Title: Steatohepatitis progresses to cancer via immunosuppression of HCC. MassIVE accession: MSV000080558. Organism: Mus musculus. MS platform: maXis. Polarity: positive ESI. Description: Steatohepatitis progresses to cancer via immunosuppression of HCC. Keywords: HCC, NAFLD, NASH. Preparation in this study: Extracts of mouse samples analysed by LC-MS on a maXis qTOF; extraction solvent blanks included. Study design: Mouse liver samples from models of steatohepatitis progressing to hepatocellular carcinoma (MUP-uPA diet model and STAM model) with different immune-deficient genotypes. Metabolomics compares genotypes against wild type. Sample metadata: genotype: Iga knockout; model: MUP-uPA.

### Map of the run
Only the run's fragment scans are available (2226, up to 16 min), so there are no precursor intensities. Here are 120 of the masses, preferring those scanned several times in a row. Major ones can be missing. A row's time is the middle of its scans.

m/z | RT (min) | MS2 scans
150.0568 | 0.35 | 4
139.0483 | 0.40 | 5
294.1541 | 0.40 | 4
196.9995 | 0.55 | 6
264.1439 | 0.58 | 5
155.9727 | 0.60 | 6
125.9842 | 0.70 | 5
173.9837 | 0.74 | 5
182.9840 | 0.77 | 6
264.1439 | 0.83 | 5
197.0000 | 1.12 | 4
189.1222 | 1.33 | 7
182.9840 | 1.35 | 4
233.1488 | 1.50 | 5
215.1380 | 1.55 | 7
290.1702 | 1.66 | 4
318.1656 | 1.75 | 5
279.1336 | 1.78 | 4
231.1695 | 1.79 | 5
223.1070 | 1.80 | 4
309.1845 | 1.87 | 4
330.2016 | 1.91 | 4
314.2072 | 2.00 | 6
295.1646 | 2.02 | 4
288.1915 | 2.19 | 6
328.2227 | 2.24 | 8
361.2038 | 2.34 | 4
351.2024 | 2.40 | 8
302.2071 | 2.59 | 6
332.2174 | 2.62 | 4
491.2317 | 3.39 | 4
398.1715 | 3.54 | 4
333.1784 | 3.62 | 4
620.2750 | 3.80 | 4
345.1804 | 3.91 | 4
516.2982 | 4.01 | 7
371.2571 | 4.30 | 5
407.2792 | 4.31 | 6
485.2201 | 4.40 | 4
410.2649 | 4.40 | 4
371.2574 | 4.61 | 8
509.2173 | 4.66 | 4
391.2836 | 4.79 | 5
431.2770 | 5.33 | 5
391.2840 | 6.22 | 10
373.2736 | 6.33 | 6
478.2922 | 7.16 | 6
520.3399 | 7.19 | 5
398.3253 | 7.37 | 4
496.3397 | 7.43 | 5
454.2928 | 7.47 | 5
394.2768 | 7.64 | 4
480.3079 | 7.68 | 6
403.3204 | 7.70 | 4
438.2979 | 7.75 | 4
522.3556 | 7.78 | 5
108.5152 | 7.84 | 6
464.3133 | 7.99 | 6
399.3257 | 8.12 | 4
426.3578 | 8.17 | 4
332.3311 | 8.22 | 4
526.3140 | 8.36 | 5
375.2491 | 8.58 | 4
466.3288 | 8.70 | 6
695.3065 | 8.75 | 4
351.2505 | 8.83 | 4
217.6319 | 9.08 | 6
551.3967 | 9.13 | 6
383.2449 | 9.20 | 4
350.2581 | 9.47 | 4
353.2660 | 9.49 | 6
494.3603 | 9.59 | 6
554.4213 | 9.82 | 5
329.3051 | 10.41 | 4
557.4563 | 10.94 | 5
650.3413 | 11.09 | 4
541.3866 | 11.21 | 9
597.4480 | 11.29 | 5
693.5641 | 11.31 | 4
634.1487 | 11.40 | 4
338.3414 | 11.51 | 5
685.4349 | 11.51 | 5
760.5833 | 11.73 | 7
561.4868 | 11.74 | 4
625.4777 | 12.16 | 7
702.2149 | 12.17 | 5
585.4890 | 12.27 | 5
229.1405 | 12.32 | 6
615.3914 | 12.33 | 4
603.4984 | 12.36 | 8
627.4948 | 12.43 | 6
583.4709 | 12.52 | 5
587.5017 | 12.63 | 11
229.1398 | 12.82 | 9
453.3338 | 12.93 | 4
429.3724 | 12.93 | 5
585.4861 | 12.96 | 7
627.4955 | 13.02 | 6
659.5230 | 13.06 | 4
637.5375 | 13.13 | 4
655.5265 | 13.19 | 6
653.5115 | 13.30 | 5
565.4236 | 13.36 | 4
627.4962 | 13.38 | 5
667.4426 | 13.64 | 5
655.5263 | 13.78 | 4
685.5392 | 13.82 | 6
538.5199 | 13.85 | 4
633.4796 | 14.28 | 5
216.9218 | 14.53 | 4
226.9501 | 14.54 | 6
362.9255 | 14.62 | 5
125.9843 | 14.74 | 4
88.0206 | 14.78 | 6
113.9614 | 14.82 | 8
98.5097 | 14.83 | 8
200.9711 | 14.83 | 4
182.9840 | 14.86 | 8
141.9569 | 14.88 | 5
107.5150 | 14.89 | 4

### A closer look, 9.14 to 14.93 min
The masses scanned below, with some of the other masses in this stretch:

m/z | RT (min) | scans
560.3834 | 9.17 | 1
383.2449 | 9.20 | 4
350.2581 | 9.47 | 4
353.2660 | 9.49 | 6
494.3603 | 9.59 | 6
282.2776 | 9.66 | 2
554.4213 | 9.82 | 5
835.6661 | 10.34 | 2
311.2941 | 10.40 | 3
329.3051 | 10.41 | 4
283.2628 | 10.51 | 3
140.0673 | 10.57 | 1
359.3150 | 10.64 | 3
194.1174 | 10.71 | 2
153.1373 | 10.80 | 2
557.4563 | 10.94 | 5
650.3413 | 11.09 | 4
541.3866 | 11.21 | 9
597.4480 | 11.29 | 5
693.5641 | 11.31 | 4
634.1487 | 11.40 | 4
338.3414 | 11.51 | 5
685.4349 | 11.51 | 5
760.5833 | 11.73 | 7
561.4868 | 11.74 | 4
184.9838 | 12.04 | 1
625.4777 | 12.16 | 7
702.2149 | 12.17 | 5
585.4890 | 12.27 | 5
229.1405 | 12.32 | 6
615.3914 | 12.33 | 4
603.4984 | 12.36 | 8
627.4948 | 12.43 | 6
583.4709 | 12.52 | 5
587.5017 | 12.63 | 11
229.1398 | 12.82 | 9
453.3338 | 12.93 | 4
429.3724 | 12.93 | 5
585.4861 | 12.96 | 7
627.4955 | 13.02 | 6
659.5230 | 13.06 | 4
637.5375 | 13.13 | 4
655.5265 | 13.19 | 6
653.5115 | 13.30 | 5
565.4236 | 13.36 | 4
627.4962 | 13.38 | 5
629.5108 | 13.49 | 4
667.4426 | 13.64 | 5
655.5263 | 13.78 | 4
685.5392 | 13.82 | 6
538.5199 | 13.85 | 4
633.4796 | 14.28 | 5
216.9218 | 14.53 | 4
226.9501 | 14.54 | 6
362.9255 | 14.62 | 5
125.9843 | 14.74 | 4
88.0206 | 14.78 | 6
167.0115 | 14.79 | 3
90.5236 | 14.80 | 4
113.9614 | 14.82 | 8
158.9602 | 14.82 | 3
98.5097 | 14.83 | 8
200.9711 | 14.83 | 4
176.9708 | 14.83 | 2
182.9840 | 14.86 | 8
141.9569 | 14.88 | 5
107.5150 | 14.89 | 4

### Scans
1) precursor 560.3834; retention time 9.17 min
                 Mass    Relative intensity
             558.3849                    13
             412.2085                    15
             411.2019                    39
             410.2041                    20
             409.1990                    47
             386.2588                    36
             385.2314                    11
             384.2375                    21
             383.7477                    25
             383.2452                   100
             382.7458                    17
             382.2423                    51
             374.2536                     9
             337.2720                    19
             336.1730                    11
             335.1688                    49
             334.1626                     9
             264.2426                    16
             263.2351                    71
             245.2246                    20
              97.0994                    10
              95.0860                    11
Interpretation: Small ions: 97.0994 C7H13+, 95.0860 C7H11+. No confident formula. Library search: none.

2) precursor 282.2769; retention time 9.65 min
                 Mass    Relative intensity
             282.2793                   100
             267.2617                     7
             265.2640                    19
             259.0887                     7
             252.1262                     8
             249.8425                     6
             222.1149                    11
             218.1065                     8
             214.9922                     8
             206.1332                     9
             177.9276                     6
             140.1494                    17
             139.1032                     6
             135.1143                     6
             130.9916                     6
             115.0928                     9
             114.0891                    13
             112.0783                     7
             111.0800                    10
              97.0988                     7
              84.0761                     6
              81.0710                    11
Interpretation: The ion is C18H36NO+. This scan alone may not settle the call.

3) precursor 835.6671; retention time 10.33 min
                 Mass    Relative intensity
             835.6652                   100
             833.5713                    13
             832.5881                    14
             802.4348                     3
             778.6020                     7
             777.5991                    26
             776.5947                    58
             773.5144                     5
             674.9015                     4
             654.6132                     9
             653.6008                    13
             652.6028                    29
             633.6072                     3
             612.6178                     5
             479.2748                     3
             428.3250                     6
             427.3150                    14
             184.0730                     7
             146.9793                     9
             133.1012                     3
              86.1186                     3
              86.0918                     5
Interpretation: Probably SM 42:2;O2, C47H93N2O6P, as [M+Na]+.
Fragment ions: 835.6652 C47H93N2NaO6P+ precursor | 776.5947 C44H84NNaO6P+ (C3H9N lost) | 133.1012 C10H13+

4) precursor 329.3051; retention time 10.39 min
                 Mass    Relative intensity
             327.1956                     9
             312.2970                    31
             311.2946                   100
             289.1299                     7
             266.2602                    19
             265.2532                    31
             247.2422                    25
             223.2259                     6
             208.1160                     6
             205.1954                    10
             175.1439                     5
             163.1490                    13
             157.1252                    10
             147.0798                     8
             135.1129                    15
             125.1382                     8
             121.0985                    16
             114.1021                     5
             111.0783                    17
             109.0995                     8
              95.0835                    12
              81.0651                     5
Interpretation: The ion is C20H41O3+. This scan alone may not settle the call.
Fragment ions: 311.2946 C20H39O2+ (H2O lost) | 265.2532 C18H33O+ | 247.2422 C18H31+ | 163.1490 C12H19+ | 109.0995 C8H13+
Chance of each structure for C20H40O3 [M+H]+: Glycol stearate, CCCCCCCCCCCCCCCCCC(=O)OCCO (20%) | omega-hydroxy-3,7,11,15-tetramethyl-hexadecanoate, CC(CO)CCCC(C)CCCC(C)CCCC(C)CC(=O)O (7%) | 3-hydroxyeicosanoate, CCCCCCCCCCCCCCCCCC(O)CC(=O)O (4%) | something else (69%)

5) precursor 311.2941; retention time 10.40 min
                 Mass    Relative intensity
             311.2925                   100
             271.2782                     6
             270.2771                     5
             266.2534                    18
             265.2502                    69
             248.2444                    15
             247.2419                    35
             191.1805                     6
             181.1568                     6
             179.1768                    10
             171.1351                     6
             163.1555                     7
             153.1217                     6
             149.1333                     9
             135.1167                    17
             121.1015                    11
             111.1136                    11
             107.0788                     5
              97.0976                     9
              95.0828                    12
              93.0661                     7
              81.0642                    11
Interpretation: C20H39O2+; most likely C20H38O2 as [M+H]+. No structure assigned. Likely class: Fatty Acyls.
Fragment ions: 311.2925 C20H39O2+ precursor | 265.2502 C18H33O+ (C2H6O lost) | 247.2419 C18H31+ | 181.1568 C12H21O+ (C8H18O lost) | 149.1333 C11H17+ | 135.1167 C10H15+ | 121.1015 C9H13+

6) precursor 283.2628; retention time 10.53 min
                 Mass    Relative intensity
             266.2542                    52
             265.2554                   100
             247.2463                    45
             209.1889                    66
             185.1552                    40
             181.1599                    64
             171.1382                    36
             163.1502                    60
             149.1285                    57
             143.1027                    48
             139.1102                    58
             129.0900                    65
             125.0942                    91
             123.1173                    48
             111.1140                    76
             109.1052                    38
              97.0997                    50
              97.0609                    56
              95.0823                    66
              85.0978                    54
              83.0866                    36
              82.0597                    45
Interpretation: Small ions: 123.1173 C9H15+, 97.0997 C7H13+, 83.0866 C6H11+. No confident formula. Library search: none.

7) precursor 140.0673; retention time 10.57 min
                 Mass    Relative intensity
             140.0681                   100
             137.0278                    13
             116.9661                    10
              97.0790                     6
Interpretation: The ion is C5H11NNaO2+. This ion alone may not settle the call.

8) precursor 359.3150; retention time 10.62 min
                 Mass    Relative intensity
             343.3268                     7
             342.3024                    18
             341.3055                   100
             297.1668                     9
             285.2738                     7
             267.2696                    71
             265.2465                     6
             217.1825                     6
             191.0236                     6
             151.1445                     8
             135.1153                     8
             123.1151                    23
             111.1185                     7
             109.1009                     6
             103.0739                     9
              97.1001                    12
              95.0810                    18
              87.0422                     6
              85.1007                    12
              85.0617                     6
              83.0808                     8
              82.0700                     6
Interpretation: A weak lead: MG 18:0, C21H42O4, [M+H]+.
Fragment ions: 341.3055 C21H41O3+ (H2O lost) | 267.2696 C18H35O+ (C3H8O3 lost) | 135.1153 C10H15+ | 123.1151 C9H15+ | 109.1009 C8H13+ | 103.0739 C5H11O2+ | 97.1001 C7H13+ | 85.1007 C6H13+

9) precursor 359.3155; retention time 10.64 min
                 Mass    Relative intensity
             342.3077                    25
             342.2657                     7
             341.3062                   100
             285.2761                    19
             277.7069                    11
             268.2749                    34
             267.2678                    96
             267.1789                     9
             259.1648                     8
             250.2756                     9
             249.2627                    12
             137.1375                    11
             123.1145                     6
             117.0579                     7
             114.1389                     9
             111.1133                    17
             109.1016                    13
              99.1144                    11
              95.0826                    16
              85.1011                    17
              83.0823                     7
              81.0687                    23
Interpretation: Probably MG 18:0, C21H42O4, as [M+H]+.
Fragment ions: 341.3062 C21H41O3+ (H2O lost) | 285.2761 C18H37O2+ (C3H6O2 lost) | 267.2678 C18H35O+ (C3H8O3 lost) | 109.1016 C8H13+ | 85.1011 C6H13+ | 81.0687 C6H9+

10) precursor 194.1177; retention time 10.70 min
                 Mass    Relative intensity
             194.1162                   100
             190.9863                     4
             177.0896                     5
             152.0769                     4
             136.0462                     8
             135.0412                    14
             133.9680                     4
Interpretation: Ion formula probably C11H16NO2+.

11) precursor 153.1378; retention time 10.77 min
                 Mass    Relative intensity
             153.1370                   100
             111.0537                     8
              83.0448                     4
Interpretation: Ion formula probably C9H17N2+. This scan alone may not settle the call.

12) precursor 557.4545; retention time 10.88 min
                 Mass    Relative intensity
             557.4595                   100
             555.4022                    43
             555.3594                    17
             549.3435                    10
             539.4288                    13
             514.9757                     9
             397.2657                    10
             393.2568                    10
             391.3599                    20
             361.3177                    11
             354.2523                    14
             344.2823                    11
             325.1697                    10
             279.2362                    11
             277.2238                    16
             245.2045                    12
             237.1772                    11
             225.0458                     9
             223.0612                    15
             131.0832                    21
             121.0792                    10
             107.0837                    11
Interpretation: Ion formula probably C36H61O4+. This scan alone may not settle the call.

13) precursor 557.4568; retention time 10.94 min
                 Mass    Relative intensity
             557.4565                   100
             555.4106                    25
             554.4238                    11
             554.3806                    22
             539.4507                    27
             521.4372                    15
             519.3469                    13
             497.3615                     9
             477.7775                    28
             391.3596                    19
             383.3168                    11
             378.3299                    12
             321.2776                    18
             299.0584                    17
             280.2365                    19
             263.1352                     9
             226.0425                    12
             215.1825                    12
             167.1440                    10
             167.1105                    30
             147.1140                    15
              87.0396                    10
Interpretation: Ion formula probably C36H61O4+.

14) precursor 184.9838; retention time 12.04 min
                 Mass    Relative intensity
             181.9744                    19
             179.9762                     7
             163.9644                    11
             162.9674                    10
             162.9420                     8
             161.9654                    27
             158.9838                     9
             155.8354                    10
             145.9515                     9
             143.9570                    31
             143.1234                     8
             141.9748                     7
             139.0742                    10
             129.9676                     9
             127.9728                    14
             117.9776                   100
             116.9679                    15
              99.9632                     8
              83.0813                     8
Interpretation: Reads as inorganic or metal-containing ion.

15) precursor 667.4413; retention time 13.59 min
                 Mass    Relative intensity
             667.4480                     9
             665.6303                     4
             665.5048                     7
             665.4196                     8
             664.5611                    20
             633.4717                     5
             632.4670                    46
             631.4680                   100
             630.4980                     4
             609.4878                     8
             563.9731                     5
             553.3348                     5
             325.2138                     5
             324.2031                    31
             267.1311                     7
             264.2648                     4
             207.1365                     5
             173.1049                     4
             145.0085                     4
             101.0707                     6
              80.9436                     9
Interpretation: Mass differences fit HCl to 631.4680. Small ions: 101.0707 C4H9N2O+. No confident formula. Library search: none.

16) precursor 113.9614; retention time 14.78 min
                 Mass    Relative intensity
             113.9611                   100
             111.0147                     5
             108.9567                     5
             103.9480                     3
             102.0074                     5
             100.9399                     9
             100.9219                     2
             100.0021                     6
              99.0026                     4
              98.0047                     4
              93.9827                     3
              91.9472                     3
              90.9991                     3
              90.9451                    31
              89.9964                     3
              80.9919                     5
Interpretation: Reads as inorganic or metal-containing ion. This scan alone may not settle the call.

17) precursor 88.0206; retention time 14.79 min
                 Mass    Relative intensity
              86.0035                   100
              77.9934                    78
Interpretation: The ion is C3H6NS+. This scan alone may not settle the call.

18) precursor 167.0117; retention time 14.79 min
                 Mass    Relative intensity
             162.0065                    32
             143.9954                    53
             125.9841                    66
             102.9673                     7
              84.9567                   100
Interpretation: Reads as inorganic or metal-containing ion.

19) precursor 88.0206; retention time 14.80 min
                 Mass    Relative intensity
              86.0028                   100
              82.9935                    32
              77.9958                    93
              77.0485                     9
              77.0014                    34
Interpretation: The ion is C3H6NS+. This scan alone may not settle the call.

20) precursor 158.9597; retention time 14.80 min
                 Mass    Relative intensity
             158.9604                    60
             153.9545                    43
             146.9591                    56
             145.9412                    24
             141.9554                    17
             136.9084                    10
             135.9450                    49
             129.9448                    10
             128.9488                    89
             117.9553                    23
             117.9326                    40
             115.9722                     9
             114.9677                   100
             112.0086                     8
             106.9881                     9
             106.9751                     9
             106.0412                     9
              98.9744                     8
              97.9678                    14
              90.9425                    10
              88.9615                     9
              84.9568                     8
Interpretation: Reads as inorganic or metal-containing ion.

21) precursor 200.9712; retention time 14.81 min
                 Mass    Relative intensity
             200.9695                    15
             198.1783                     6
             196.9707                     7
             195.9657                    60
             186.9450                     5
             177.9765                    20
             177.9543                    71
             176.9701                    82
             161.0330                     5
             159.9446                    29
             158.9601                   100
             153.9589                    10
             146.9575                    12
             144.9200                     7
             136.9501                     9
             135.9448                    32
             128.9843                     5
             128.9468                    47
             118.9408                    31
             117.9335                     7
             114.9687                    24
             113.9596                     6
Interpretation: Reads as inorganic or metal-containing ion.

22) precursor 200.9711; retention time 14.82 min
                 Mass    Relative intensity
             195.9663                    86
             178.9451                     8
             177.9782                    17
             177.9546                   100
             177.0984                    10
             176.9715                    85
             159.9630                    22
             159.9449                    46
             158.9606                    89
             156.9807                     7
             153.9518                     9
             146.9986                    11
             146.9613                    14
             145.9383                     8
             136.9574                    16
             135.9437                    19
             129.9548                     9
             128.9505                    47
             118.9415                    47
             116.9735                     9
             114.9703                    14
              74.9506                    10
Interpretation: Reads as inorganic or metal-containing ion.

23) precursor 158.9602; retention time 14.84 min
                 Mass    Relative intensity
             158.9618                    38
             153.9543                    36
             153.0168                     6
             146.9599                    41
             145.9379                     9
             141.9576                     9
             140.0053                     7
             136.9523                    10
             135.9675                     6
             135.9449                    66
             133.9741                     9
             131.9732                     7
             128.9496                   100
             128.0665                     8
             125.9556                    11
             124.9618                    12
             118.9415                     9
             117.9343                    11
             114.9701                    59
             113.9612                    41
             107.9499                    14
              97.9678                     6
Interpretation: Reads as inorganic or metal-containing ion.

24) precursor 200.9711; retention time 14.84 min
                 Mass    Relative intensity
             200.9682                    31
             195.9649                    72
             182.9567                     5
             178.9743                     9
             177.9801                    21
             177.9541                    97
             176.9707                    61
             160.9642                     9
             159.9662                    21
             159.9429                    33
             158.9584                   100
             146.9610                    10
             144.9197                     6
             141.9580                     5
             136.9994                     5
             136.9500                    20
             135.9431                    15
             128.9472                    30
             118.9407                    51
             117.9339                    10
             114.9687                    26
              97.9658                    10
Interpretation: Reads as inorganic or metal-containing ion.

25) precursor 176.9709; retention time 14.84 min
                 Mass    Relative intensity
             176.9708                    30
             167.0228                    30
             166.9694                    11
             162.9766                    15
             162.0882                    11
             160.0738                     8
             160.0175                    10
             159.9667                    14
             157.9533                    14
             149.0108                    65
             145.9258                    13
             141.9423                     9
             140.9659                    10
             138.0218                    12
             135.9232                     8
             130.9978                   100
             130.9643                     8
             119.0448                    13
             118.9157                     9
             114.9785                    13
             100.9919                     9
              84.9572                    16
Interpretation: Ion formula probably CH7O6P2+. Much of the strong signal is not assigned to this ion.

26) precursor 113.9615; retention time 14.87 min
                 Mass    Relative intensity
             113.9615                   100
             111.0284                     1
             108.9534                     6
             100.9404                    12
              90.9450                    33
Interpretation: Reads as inorganic or metal-containing ion.

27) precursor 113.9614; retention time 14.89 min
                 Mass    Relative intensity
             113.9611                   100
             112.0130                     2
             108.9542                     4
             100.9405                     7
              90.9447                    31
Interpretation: Reads as inorganic or metal-containing ion.

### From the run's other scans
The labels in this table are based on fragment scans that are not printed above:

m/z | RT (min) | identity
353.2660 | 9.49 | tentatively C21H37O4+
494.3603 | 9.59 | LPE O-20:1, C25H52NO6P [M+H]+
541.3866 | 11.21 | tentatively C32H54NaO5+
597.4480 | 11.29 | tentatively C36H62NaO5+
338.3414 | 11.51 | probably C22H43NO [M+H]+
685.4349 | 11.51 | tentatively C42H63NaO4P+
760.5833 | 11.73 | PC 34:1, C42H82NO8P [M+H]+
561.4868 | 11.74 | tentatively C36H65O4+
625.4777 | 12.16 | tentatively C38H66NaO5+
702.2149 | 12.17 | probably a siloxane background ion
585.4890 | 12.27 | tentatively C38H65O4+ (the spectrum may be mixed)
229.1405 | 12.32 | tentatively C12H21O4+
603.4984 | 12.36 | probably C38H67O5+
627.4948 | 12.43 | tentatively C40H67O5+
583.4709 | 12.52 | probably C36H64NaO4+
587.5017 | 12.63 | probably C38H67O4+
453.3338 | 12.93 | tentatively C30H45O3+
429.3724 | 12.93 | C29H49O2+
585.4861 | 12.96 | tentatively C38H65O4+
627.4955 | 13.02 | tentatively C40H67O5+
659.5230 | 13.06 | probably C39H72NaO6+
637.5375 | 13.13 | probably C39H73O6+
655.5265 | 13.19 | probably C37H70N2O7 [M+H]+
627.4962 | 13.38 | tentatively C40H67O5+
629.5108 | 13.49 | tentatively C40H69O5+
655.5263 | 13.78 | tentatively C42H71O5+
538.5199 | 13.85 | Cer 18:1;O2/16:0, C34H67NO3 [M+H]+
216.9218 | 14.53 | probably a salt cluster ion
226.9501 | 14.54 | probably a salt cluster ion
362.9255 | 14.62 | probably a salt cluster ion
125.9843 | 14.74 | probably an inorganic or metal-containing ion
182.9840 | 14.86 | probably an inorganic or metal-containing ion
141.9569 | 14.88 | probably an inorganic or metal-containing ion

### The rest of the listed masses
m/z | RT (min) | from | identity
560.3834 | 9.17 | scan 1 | unassigned
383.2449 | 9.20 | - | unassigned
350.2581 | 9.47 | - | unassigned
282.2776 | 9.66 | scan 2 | probably C18H36NO+
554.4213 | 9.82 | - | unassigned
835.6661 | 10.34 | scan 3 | likely SM 42:2;O2, C47H93N2O6P [M+Na]+
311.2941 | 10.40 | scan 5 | probably C20H38O2 [M+H]+
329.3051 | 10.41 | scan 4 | probably C20H41O3+
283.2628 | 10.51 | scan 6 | unassigned
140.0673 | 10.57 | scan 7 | probably C5H11NNaO2+
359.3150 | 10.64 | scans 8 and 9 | likely MG 18:0, C21H42O4 [M+H]+
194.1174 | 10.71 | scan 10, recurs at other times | tentatively C11H16NO2+ (perhaps background, or a peak's tail)
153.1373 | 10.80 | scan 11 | tentatively C9H17N2+
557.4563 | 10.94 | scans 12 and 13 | tentatively C36H61O4+
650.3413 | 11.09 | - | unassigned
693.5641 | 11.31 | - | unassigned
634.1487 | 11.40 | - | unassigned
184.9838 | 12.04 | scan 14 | probably an inorganic or metal-containing ion
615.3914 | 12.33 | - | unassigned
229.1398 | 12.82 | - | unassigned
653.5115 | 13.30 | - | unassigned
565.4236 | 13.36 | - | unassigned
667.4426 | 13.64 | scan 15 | unassigned
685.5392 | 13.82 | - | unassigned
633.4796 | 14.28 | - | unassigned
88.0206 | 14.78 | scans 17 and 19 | probably C3H6NS+
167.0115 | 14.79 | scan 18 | probably an inorganic or metal-containing ion
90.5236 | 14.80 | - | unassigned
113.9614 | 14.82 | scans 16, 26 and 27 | probably an inorganic or metal-containing ion
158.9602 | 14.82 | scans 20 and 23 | probably an inorganic or metal-containing ion
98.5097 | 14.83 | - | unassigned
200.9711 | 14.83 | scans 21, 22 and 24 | probably an inorganic or metal-containing ion
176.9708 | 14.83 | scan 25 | tentatively CH7O6P2+ (the spectrum may be mixed)
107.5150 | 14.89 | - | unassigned